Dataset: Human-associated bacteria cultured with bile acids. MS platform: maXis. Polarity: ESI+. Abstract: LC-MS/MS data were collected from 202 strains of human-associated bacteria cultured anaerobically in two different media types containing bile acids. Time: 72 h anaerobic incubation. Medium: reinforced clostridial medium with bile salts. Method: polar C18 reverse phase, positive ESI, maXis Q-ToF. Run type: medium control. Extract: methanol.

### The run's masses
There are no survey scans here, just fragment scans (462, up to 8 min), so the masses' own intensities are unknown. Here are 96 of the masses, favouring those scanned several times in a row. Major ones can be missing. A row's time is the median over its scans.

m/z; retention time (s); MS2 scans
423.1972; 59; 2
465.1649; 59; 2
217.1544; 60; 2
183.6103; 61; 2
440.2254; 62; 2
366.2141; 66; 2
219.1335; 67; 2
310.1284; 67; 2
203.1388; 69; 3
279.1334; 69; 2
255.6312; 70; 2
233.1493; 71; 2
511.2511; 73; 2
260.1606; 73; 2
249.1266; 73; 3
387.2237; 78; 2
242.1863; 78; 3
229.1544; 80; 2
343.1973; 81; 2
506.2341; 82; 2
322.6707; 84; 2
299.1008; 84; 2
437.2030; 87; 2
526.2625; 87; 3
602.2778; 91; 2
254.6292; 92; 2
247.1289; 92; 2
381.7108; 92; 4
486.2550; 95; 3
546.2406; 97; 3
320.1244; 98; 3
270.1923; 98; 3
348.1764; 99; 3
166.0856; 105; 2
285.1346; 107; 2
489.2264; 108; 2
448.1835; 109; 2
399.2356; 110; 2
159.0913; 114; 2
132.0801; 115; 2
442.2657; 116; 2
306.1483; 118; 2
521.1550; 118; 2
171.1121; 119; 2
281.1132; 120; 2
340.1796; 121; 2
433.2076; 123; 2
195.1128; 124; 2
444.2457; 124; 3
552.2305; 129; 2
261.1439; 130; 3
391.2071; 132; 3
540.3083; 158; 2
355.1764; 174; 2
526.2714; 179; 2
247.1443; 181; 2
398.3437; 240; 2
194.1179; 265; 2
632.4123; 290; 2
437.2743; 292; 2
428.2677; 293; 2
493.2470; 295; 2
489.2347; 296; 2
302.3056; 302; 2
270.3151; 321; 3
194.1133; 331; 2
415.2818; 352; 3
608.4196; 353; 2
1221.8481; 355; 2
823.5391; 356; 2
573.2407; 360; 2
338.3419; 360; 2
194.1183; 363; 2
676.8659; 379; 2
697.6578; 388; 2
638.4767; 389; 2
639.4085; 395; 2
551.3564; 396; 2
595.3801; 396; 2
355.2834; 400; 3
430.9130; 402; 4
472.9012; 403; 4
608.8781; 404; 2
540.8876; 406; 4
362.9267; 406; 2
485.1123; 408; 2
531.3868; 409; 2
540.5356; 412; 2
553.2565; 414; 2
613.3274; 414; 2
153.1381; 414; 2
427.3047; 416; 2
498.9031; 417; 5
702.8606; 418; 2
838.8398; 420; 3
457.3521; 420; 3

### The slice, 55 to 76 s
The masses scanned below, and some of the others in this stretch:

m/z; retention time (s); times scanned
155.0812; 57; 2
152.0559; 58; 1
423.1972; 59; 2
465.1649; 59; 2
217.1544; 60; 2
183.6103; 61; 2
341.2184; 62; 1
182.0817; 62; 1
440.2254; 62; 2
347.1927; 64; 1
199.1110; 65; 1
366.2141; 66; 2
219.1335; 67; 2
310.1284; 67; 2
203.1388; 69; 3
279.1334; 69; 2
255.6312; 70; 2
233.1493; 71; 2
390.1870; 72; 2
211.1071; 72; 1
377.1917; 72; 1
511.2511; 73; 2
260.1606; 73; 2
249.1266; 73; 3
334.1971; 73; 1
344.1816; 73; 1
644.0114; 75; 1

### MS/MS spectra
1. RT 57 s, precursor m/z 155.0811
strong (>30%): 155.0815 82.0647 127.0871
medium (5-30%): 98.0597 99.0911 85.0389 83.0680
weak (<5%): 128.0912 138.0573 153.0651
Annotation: Composition C7H11N2O2+; not identified further. Likely class: Carboxylic acids and derivatives.
Fragment ions:
  155.0815 C7H11N2O2+ (precursor)
  127.0871 C6H11N2O+ (loss of CO)
  99.0911 C5H11N2+ (loss of C2O2)
  98.0597 C5H8NO+ (loss of C2H3NO)
  85.0389 C3H5N2O+ (loss of C4H6O)
  82.0647 C5H8N+ (loss of C2H3NO2)

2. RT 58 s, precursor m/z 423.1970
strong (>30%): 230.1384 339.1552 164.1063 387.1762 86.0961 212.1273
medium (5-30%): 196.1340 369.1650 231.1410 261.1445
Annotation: Ion C17H31N2O10+, likely [M+H]+ of C17H30N2O10; structure open. Likely class: Carboxylic acids and derivatives.
Ranked candidates for C17H30N2O10 [M+H]+:
  N-Fructosyl isoleucylglutamate, CCC(C)C(NCC1(O)OCC(O)C(O)C1O)C(=O)NC(CCC(=O)O)C(=O)O, p=0.14
  CC(C)CC(NCC(=O)C(O)C(O)C(O)CO)C(=O)NC(CCC(=O)O)C(=O)O (in silico), p=0.10
  something else, p=0.76
Fragment ions:
  387.1762 C17H27N2O8+ (loss of 2 H2O)
  369.1650 C17H25N2O7+ (loss of 3 H2O)
  339.1552 C16H23N2O6+
  261.1445 C11H21N2O5+
  230.1384 C11H20NO4+
  212.1273 C11H18NO3+
  196.1340 C11H18NO2+
  164.1063 C10H14NO+
  86.0961 C5H12N+

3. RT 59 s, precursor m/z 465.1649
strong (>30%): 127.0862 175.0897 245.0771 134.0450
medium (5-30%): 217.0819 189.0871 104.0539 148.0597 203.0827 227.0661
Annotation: Ion C17H29N4O9S+, likely [M+H]+ of C17H28N4O9S; structure open. Likely class: Polypeptides.
Ranked candidates for C17H28N4O9S [M+H]+:
  CSCCC(NC(=O)C(C)N)C(=O)NC(CCC(=O)O)C(=O)NC(CC(=O)O)C(=O)O (in silico), p=0.22
  something else, p=0.78
Fragment ions:
  245.0771 C9H13N2O6+
  227.0661 C9H11N2O5+
  217.0819 C8H13N2O5+
  203.0827 C11H11N2O2+
  189.0871 C7H13N2O4+
  175.0897 C7H15N2OS+
  148.0597 C5H10NO4+
  134.0450 C4H8NO4+
  127.0862 C6H11N2O+

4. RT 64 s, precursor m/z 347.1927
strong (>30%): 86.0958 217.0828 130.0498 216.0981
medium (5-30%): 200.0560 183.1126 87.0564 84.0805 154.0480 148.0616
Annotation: Ion C14H27N4O6+, likely [M+H]+ of C14H26N4O6; structure open.
Ranked candidates for C14H26N4O6 [M+H]+:
  Ile-Asn-Thr, CCC(C)C(N)C(=O)NC(CC(N)=O)C(=O)NC(C(=O)O)C(C)O, p=0.11
  Leu-Asn-Thr, CC(C)CC(N)C(=O)NC(CC(N)=O)C(=O)NC(C(=O)O)C(C)O, p=0.09
  something else, p=0.80
Fragment ions:
  217.0828 C8H13N2O5+
  216.0981 C8H14N3O4+
  200.0560 C8H10NO5+
  183.1126 C9H15N2O2+
  130.0498 C5H8NO3+
  86.0958 C5H12N+
  84.0805 C5H10N+

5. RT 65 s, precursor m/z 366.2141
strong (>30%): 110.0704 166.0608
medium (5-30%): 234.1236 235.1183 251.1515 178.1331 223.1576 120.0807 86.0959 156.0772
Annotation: Ion C17H28N5O4+, likely [M+H]+ of C17H27N5O4; structure open.
Ranked candidates for C17H27N5O4 [M+H]+:
  CC(C)CC(N)C(=O)NC(Cc1cnc[nH]1)C(=O)N1CCCC1C(=O)O, p=0.47
  CCC(C)C(N)C(=O)NC(Cc1cnc[nH]1)C(=O)N1CCCC1C(=O)O, p=0.11
  something else, p=0.42
Fragment ions:
  235.1183 C11H15N4O2+
  234.1236 C12H16N3O2+
  223.1576 C13H21NO2+•
  178.1331 C10H16N3+
  166.0608 C7H8N3O2+
  156.0772 C6H10N3O2+
  120.0807 C8H10N+
  110.0704 C5H8N3+
  86.0959 C5H12N+

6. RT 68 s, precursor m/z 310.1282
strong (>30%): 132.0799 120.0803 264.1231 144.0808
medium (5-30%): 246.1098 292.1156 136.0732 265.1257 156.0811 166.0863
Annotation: Composition C15H20NO6+; not identified further. Likely class: Carboxylic acids and derivatives.
Ranked candidates for C15H21NO7 [M+H-H2O]+:
  O=CC(NC(Cc1ccccc1)C(=O)O)C(O)C(O)C(O)CO, p=0.27
  something else, p=0.73
Fragment ions:
  264.1231 C14H18NO4+ (loss of CH2O2)
  166.0863 C9H12NO2+
  156.0811 C11H10N+
  144.0808 C10H10N+
  132.0799 C9H10N+
  120.0803 C8H10N+

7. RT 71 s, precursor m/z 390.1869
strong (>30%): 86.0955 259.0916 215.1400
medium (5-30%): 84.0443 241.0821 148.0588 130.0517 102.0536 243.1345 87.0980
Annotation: Ion C16H28N3O8+, likely [M+H]+ of C16H27N3O8; structure open. Likely class: Polypeptides.
Ranked candidates for C16H27N3O8 [M+H]+:
  Ile-Glu-Glu, CCC(C)C(N)C(=O)NC(CCC(=O)O)C(=O)NC(CCC(=O)O)C(=O)O, p=0.08
  Leu-Glu-Glu, CC(C)CC(N)C(=O)NC(CCC(=O)O)C(=O)NC(CCC(=O)O)C(=O)O, p=0.06
  something else, p=0.86
Fragment ions:
  259.0916 C10H15N2O6+
  243.1345 C11H19N2O4+
  241.0821 C10H13N2O5+
  215.1400 C10H19N2O3+
  130.0517 C8H6N2+•
  86.0955 C5H12N+
  84.0443 C4H6NO+

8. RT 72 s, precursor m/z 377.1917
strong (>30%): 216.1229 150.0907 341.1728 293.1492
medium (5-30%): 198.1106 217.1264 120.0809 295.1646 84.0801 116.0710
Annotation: Ion C16H29N2O8+, likely [M+H]+ of C16H28N2O8; structure open.
Fragment ions:
  295.1646 C15H23N2O4+
  293.1492 C15H21N2O4+
  216.1229 C10H18NO4+
  150.0907 C9H12NO+
  120.0809 C8H10N+
  116.0710 C5H10NO2+
  84.0801 C5H10N+

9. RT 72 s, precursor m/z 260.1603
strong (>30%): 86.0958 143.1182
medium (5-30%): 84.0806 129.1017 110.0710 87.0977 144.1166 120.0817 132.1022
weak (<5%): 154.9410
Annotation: Ion C11H22N3O4+, likely [M+H]+ of C11H21N3O4; structure open. Likely class: Carboxylic acids and derivatives.
Ranked candidates for C11H21N3O4 [M+H]+:
  Gly-Ile-Ala, CCC(C)C(NC(=O)CN)C(=O)NC(C)C(=O)O, p=0.09
  Gly-Ala-Ile, CCC(C)C(NC(=O)C(C)NC(=O)CN)C(=O)O, p=0.06
  Ala-Gly-Ile, CCC(C)C(NC(=O)CNC(=O)C(C)N)C(=O)O, p=0.04
  Gly-Leu-Ala, CC(C)CC(NC(=O)CN)C(=O)NC(C)C(=O)O, p=0.03
  something else, p=0.78
Fragment ions:
  143.1182 C7H15N2O+
  132.1022 C6H14NO2+
  129.1017 C6H13N2O+
  120.0817 C8H10N+
  110.0710 C5H8N3+
  86.0958 C5H12N+
  84.0806 C5H10N+

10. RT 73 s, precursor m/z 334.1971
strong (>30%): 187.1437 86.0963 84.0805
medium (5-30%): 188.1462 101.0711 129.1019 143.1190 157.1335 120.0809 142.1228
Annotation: Ion C14H28N3O6+, likely [M+H]+ of C14H27N3O6; structure open.
Ranked candidates for C14H27N3O6 [M+H]+:
  Leu-Thr-Thr, CC(C)CC(N)C(=O)NC(C(=O)NC(C(=O)O)C(C)O)C(C)O, p=0.14
  Ile-Thr-Thr, CCC(C)C(N)C(=O)NC(C(=O)NC(C(=O)O)C(C)O)C(C)O, p=0.09
  something else, p=0.77
Fragment ions:
  187.1437 C9H19N2O2+
  157.1335 C8H17N2O+
  142.1228 C8H16NO+
  129.1019 C6H13N2O+
  120.0809 C8H10N+
  101.0711 C4H9N2O+
  86.0963 C5H12N+
  84.0805 C5H10N+

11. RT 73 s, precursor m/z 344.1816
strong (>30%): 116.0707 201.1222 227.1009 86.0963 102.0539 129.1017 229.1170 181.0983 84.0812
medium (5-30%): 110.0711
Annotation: Ion C15H26N3O6+, likely [M+H]+ of C15H25N3O6; structure open. Likely class: Carboxylic acids and derivatives.
Ranked candidates for C15H25N3O6 [M+H]+:
  Glu-Val-Pro, CC(C)C(NC(=O)C(N)CCC(=O)O)C(=O)N1CCCC1C(=O)O, p=0.47
  Val-Glu-Pro, CC(C)C(N)C(=O)NC(CCC(=O)O)C(=O)N1CCCC1C(=O)O, p=0.03
  something else, p=0.50
Fragment ions:
  229.1170 C10H17N2O4+
  201.1222 C9H17N2O3+
  129.1017 C6H13N2O+
  116.0707 C5H10NO2+
  110.0711 C5H8N3+
  86.0963 C5H12N+
  84.0812 C5H10N+

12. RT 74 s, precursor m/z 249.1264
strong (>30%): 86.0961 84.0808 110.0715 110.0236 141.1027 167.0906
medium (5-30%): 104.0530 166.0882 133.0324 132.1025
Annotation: Ion C10H21N2O3S+, likely [M+H]+ of C10H20N2O3S; structure open. Likely class: Carboxylic acids and derivatives.
Fragment ions:
  141.1027 C7H13N2O+
  133.0324 C5H9O2S+
  132.1025 C6H14NO2+
  110.0236 C5H4NO2+
  104.0530 C4H10NS+
  86.0961 C5H12N+
  84.0808 C5H10N+

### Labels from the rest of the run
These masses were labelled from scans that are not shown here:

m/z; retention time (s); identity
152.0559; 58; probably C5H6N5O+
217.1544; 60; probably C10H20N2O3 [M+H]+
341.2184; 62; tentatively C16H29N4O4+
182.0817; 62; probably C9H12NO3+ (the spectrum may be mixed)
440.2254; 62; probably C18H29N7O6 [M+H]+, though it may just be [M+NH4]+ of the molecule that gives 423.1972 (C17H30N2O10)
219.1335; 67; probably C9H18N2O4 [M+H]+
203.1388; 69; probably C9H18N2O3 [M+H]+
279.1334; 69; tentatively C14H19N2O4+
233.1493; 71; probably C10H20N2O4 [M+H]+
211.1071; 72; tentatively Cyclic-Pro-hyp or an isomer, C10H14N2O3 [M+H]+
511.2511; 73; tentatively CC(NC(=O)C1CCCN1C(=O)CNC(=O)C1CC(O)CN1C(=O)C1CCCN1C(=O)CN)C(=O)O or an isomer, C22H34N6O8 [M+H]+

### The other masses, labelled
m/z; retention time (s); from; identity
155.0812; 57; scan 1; C7H11N2O2+
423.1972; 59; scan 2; probably C17H30N2O10 [M+H]+
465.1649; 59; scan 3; probably C17H28N4O9S [M+H]+
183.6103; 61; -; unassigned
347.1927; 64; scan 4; probably C14H26N4O6 [M+H]+
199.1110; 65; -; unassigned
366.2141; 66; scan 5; probably C17H27N5O4 [M+H]+
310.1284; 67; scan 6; C15H20NO6+
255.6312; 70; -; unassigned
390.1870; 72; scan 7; probably C16H27N3O8 [M+H]+
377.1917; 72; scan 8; probably C16H28N2O8 [M+H]+
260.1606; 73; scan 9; probably C11H21N3O4 [M+H]+
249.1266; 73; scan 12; probably C10H20N2O3S [M+H]+
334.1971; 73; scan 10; probably C14H27N3O6 [M+H]+
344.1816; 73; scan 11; probably C15H25N3O6 [M+H]+
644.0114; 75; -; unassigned